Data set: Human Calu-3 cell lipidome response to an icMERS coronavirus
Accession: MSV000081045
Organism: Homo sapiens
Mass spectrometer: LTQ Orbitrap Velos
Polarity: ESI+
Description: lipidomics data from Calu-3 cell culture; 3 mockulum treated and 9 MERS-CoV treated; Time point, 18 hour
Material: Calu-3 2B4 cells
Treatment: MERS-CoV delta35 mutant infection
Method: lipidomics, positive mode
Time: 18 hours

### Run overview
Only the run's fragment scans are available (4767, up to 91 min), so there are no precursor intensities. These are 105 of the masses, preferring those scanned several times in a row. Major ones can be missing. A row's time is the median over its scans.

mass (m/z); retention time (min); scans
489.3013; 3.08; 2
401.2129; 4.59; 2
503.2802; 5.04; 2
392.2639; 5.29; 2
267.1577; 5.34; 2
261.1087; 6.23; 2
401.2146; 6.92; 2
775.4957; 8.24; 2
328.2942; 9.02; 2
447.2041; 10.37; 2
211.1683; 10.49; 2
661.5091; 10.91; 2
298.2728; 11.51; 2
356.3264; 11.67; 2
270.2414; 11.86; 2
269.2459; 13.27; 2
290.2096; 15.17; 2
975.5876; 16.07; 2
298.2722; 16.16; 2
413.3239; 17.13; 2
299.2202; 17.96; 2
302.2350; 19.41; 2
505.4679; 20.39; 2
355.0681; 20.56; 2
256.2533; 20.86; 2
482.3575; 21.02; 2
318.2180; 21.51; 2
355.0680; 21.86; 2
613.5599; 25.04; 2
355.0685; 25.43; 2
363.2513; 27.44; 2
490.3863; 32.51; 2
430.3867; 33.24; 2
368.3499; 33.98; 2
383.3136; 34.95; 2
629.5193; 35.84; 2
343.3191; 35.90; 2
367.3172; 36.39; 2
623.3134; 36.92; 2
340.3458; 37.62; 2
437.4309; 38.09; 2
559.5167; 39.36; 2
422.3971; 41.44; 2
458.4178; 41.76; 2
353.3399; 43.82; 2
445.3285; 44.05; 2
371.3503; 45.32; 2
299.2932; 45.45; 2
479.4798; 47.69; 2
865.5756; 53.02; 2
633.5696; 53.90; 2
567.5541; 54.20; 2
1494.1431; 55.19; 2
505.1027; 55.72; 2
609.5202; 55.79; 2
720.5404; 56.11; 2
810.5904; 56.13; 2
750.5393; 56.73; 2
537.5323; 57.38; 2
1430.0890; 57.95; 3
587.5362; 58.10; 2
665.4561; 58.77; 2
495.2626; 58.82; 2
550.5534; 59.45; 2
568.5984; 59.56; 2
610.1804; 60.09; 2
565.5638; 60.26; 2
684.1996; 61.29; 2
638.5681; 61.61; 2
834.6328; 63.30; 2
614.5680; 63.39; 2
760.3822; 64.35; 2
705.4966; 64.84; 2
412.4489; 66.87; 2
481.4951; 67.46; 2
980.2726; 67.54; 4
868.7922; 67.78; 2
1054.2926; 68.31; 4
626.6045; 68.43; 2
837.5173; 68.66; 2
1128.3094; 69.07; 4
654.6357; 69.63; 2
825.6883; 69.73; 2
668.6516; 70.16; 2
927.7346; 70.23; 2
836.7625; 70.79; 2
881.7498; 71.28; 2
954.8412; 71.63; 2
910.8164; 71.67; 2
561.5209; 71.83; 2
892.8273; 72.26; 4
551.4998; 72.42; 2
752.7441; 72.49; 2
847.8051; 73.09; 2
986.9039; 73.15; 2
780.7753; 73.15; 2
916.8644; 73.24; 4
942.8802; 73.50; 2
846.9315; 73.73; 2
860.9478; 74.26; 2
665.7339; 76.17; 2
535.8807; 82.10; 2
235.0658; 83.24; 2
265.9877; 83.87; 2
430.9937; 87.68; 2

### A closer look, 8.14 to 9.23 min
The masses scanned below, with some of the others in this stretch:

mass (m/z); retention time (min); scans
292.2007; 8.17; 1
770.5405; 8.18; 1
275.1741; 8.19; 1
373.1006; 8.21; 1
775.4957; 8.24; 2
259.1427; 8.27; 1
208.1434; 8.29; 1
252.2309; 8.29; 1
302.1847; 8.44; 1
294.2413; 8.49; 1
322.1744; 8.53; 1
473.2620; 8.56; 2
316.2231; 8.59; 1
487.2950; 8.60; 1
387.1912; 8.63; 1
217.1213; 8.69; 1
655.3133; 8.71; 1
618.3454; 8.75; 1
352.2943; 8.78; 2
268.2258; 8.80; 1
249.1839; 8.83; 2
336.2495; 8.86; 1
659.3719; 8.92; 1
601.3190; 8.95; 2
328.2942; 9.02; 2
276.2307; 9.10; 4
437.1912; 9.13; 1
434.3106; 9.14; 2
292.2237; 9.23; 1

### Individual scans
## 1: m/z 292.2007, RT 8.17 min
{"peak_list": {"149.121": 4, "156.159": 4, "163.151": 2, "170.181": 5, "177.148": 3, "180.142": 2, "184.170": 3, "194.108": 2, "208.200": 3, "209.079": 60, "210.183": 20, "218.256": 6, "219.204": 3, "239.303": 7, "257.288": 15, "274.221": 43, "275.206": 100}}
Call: Best ion formula, uncertain: C16H26N3O2+. This scan alone may not settle the call. Much of the strong signal is not assigned to this ion.

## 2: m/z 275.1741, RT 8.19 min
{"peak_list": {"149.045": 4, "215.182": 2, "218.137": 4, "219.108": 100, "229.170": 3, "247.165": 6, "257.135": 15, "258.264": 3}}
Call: Best ion formula, uncertain: C16H23N2O2+. This scan alone may not settle the call. Much of the strong signal is not assigned to this ion.

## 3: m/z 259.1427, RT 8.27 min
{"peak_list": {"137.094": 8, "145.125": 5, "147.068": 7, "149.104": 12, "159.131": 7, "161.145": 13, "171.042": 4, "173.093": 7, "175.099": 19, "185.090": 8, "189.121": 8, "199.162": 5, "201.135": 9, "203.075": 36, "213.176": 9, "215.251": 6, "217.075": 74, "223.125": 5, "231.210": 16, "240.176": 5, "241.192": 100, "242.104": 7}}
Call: Ion formula C15H19N2O2+; adduct and structure open. This scan alone may not settle the call. Much of the strong signal is not assigned to this ion.

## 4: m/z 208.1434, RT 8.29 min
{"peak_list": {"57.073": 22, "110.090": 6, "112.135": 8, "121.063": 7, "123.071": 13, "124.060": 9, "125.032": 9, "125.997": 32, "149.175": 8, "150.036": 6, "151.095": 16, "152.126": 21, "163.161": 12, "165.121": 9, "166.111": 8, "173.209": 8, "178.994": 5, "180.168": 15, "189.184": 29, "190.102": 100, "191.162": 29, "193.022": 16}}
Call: Ion formula C11H18N3O+; adduct and structure open. This scan alone may not settle the call. Much of the strong signal is not assigned to this ion.

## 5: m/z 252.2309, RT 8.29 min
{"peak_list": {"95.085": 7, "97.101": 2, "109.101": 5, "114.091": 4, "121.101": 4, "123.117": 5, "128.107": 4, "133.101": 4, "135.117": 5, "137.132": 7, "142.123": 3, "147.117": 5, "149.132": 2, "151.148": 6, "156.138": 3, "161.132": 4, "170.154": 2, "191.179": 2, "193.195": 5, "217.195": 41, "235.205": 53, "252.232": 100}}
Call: Ion formula C16H30NO+; adduct and structure open.
Annotated peaks:
  95.085 C7H11+
  97.101 C7H13+
  109.101 C8H13+
  114.091 C6H12NO+
  121.101 C9H13+
  123.117 C9H15+
  128.107 C7H14NO+
  133.101 C10H13+
  135.117 C10H15+
  137.132 C10H17+
  142.123 C8H16NO+
  149.132 C11H17+
  151.148 C11H19+
  156.138 C9H18NO+
  170.154 C10H20NO+
  191.179 C14H23+
  193.195 C14H25+
  217.195 C16H25+
  235.205 C16H27O+
  252.232 precursor

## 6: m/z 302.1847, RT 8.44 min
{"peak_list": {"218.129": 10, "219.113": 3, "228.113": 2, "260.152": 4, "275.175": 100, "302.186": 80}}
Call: Likely formula C17H23N3O2 ([M+H]+, ion C17H24N3O2+).
Annotated peaks:
  218.129 C12H16N3O+
  275.175 C16H23N2O2+
  302.186 precursor

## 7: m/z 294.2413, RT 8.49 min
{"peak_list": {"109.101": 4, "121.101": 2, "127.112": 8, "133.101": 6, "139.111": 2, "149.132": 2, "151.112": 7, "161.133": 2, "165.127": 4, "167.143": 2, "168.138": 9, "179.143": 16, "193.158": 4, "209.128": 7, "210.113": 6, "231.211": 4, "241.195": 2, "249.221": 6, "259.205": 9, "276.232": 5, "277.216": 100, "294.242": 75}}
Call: Ion formula C18H32NO2+; adduct and structure open.
Annotated peaks:
  109.101 C8H13+
  127.112 C8H15O+
  133.101 C10H13+
  151.112 C10H15O+
  168.138 C10H18NO+
  179.143 C12H19O+
  249.221 C17H29O+
  259.205 C18H27O+
  276.232 C18H30NO+
  277.216 C18H29O2+
  294.242 precursor

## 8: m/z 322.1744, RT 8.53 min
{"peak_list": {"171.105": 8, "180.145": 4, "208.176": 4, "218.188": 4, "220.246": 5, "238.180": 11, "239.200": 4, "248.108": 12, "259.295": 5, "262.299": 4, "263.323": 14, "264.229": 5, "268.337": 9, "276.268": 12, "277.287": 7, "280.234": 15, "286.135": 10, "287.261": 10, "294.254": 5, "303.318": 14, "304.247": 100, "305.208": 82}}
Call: Best ion formula, uncertain: C16H24N3O4+. This scan alone may not settle the call. Much of the strong signal is not assigned to this ion.

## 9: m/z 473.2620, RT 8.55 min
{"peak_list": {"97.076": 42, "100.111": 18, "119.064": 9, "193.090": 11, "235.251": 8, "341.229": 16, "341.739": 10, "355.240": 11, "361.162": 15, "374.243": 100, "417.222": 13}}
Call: Small ions: 100.111 C6H14N+, 97.076 C5H9N2+.

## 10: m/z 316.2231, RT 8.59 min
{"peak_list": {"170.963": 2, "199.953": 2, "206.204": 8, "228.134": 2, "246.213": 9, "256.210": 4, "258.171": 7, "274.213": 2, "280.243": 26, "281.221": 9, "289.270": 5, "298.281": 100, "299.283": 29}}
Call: Ion formula C18H31NNaO2+; adduct and structure open. Another ion of the same compound would help confirm this. Much of the strong signal is not assigned to this ion.

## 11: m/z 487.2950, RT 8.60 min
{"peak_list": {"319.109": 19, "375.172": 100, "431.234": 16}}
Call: Tentatively CC(C)(C)c1cc2c(c(C(C)(C)C)c1)OP(=O)(O)Oc1c(cc(C(C)(C)C)cc1C(C)(C)C)C2 (C29H43O4P, [M+H]+). Class: Organic phosphoric acids and derivatives.
Annotated peaks:
  319.109 C17H20O4P+
  375.172 C21H28O4P+
  431.234 C25H36O4P+
Ranked candidates for C29H43O4P [M+H]+:
  CC(C)(C)c1cc2c(c(C(C)(C)C)c1)OP(=O)(O)Oc1c(cc(C(C)(C)C)cc1C(C)(C)C)C2 (0.54)
  CC(C)(C)c1ccc2c(C(C)(C)C)c1Cc1c(C(C)(C)C)ccc(c1C(C)(C)C)OP(=O)(O)O2 (0.04)
  COP1(=O)Oc2c(cc(C(C)(C)C)cc2C(C)(C)C)-c2cc(C(C)(C)C)cc(C(C)(C)C)c2O1 (0.04)
  CC(C)(C)c1cc2c(c(C(C)(C)C)c1)Cc1c(cc(C(C)(C)C)cc1C(C)(C)C)OP(=O)(O)O2 (0.04)
  none of these (0.34)

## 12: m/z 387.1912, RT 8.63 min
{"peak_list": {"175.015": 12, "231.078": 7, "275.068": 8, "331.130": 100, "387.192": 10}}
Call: Losses from the precursor: C4H8 to 331.130. Candidate ion formulas, none certain: C19H32O6P+ 0.55; C24H28NaO3+ 0.09. If C19H32O6P+: assigned ions: 331.130 C15H24O6P+, 275.068 C11H16O6P+, 231.078 C10H16O4P+, 175.015 C6H8O4P+.

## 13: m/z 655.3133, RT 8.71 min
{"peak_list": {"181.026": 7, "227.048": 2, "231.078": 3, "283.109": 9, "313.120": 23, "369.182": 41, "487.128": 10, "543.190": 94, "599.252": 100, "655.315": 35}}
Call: Losses from the precursor: C4H8 to 599.252. Candidate ion formulas, none certain: C40H44N2NaO5+ 0.18.

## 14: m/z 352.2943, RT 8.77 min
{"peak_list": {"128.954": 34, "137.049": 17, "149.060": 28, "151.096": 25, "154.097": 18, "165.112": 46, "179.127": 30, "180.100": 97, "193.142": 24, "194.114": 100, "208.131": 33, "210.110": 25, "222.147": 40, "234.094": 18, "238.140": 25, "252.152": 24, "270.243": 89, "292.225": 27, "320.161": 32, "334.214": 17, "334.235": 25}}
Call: Best ion formula, uncertain: C20H38N3O2+. This scan alone may not settle the call.

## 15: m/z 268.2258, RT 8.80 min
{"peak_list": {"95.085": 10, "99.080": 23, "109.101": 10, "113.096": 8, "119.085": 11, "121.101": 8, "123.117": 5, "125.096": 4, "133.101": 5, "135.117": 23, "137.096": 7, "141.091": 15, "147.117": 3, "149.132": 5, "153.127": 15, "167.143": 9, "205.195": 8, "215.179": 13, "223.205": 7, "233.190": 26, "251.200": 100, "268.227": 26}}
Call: Ion formula C16H30NO2+; adduct and structure open.
Annotated peaks:
  95.085 C7H11+
  99.080 C6H11O+
  109.101 C8H13+
  113.096 C7H13O+
  119.085 C9H11+
  121.101 C9H13+
  123.117 C9H15+
  133.101 C10H13+
  135.117 C10H15+
  137.096 C9H13O+
  141.091 C8H13O2+
  149.132 C11H17+
  153.127 C10H17O+
  167.143 C11H19O+
  205.195 C15H25+
  215.179 C16H23+
  223.205 C15H27O+
  233.190 C16H25O+
  251.200 C16H27O2+
  268.227 precursor

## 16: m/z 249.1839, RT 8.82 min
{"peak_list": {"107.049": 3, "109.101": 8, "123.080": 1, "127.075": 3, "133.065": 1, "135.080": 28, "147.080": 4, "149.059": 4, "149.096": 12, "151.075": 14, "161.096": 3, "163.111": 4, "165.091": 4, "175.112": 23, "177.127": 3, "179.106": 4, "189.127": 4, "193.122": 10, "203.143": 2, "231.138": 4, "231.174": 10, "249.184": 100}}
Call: Ion formula C16H25O2+; adduct and structure open.
Annotated peaks:
  107.049 C7H7O+
  109.101 C8H13+
  123.080 C8H11O+
  127.075 C7H11O2+
  133.065 C9H9O+
  135.080 C9H11O+
  147.080 C10H11O+
  149.059 C9H9O2+
  149.096 C10H13O+
  151.075 C9H11O2+
  161.096 C11H13O+
  163.111 C11H15O+
  165.091 C10H13O2+
  175.112 C12H15O+
  177.127 C12H17O+
  179.106 C11H15O2+
  189.127 C13H17O+
  193.122 C12H17O2+
  203.143 C14H19O+
  231.174 C16H23O+
  249.184 precursor

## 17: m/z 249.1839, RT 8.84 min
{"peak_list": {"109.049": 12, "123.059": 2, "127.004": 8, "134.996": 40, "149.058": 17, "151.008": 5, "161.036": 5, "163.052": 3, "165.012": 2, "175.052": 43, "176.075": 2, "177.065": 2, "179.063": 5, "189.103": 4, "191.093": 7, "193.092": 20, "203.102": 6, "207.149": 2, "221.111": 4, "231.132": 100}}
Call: Ion formula C16H25O2+; adduct and structure open. This scan alone may not settle the call. Much of the strong signal is not assigned to this ion.

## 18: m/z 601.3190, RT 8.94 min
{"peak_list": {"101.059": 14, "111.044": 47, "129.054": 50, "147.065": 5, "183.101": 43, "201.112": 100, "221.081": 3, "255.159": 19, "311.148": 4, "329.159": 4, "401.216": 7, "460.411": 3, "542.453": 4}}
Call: Likely (AA-BD)3 cyclic, O=C1CCCCC(=O)OCCCCOC(=O)CCCCC(=O)OCCCCOC(=O)CCCCC(=O)OCCCCO1 (C30H48O12, [M+H]+). Class: Carboxylic acids and derivatives.
Annotated peaks:
  101.059 C5H9O2+
  111.044 C6H7O2+
  129.054 C6H9O3+
  147.065 C6H11O4+
  183.101 C10H15O3+
  201.112 C10H17O4+
  255.159 C14H23O4+
  329.159 C16H25O7+
  401.216 C20H33O8+
Ranked candidates for C30H48O12 [M+H]+:
  (AA-BD)3 cyclic, O=C1CCCCC(=O)OCCCCOC(=O)CCCCC(=O)OCCCCOC(=O)CCCCC(=O)OCCCCO1 (0.81)
  none of these (0.19)

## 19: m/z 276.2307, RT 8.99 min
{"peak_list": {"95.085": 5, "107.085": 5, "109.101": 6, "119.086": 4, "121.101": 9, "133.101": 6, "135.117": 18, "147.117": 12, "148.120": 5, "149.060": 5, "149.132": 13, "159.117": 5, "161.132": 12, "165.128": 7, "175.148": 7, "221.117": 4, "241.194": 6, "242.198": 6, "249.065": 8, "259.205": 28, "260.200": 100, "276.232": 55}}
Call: Best ion formula, uncertain: C18H30NO+.
Annotated peaks:
  95.085 C7H11+
  107.085 C8H11+
  109.101 C8H13+
  119.086 C9H11+
  121.101 C9H13+
  133.101 C10H13+
  135.117 C10H15+
  147.117 C11H15+
  149.132 C11H17+
  159.117 C12H15+
  161.132 C12H17+
  165.128 C11H17O+
  175.148 C13H19+
  241.194 C18H25+
  259.205 C18H27O+
  260.200 C17H26NO+
  276.232 precursor

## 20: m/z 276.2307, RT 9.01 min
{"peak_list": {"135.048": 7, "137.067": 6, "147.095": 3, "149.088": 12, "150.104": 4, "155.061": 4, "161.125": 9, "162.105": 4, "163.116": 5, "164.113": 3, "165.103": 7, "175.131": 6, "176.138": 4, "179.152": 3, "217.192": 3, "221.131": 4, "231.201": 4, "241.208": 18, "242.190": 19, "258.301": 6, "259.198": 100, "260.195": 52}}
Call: Ion formula C18H30NO+; adduct and structure open. This scan alone may not settle the call. Much of the strong signal is not assigned to this ion.

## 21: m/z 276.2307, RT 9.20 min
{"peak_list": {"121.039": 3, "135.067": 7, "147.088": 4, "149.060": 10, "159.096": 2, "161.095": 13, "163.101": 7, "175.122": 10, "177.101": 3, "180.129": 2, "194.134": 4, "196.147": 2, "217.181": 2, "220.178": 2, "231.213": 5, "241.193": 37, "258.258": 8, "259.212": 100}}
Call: Best ion formula, uncertain: C18H30NO+. Much of the strong signal is not assigned to this ion.

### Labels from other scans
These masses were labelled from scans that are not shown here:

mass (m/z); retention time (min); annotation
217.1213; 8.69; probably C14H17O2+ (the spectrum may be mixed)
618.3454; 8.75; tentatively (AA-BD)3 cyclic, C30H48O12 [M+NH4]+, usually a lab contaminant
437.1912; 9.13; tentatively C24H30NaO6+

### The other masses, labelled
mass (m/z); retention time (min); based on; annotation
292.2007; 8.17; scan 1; tentatively C16H26N3O2+ (the spectrum may be mixed)
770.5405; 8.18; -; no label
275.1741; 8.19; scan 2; tentatively C16H23N2O2+ (the spectrum may be mixed)
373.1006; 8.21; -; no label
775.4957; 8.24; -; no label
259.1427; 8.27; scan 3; probably C15H19N2O2+ (the spectrum may be mixed)
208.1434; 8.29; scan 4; probably C11H18N3O+ (the spectrum may be mixed)
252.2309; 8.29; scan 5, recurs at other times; C16H30NO+ (perhaps background, or a peak's tail)
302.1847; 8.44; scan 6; probably C17H23N3O2 [M+H]+
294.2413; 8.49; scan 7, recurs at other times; C18H32NO2+ (perhaps background, or a peak's tail)
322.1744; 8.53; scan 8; tentatively C16H24N3O4+ (the spectrum may be mixed)
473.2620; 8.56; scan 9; no label
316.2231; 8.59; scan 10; probably C18H31NNaO2+ (the spectrum may be mixed)
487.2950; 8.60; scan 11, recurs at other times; tentatively CC(C)(C)c1cc2c(c(C(C)(C)C)c1)OP(=O)(O)Oc1c(cc(C(C)(C)C)cc1C(C)(C)C)C2, C29H43O4P [M+H]+, usually a lab contaminant (perhaps background, or a peak's tail)
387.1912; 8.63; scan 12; no label
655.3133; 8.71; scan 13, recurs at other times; no label (perhaps background, or a peak's tail)
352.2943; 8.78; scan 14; tentatively C20H38N3O2+
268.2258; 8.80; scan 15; C16H30NO2+
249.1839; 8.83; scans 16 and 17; C16H25O2+
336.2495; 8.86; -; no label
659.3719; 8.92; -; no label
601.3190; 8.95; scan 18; likely (AA-BD)3 cyclic, C30H48O12 [M+H]+, usually a lab contaminant
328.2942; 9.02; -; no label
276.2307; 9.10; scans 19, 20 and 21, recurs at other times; tentatively C18H30NO+ (perhaps background, or a peak's tail)
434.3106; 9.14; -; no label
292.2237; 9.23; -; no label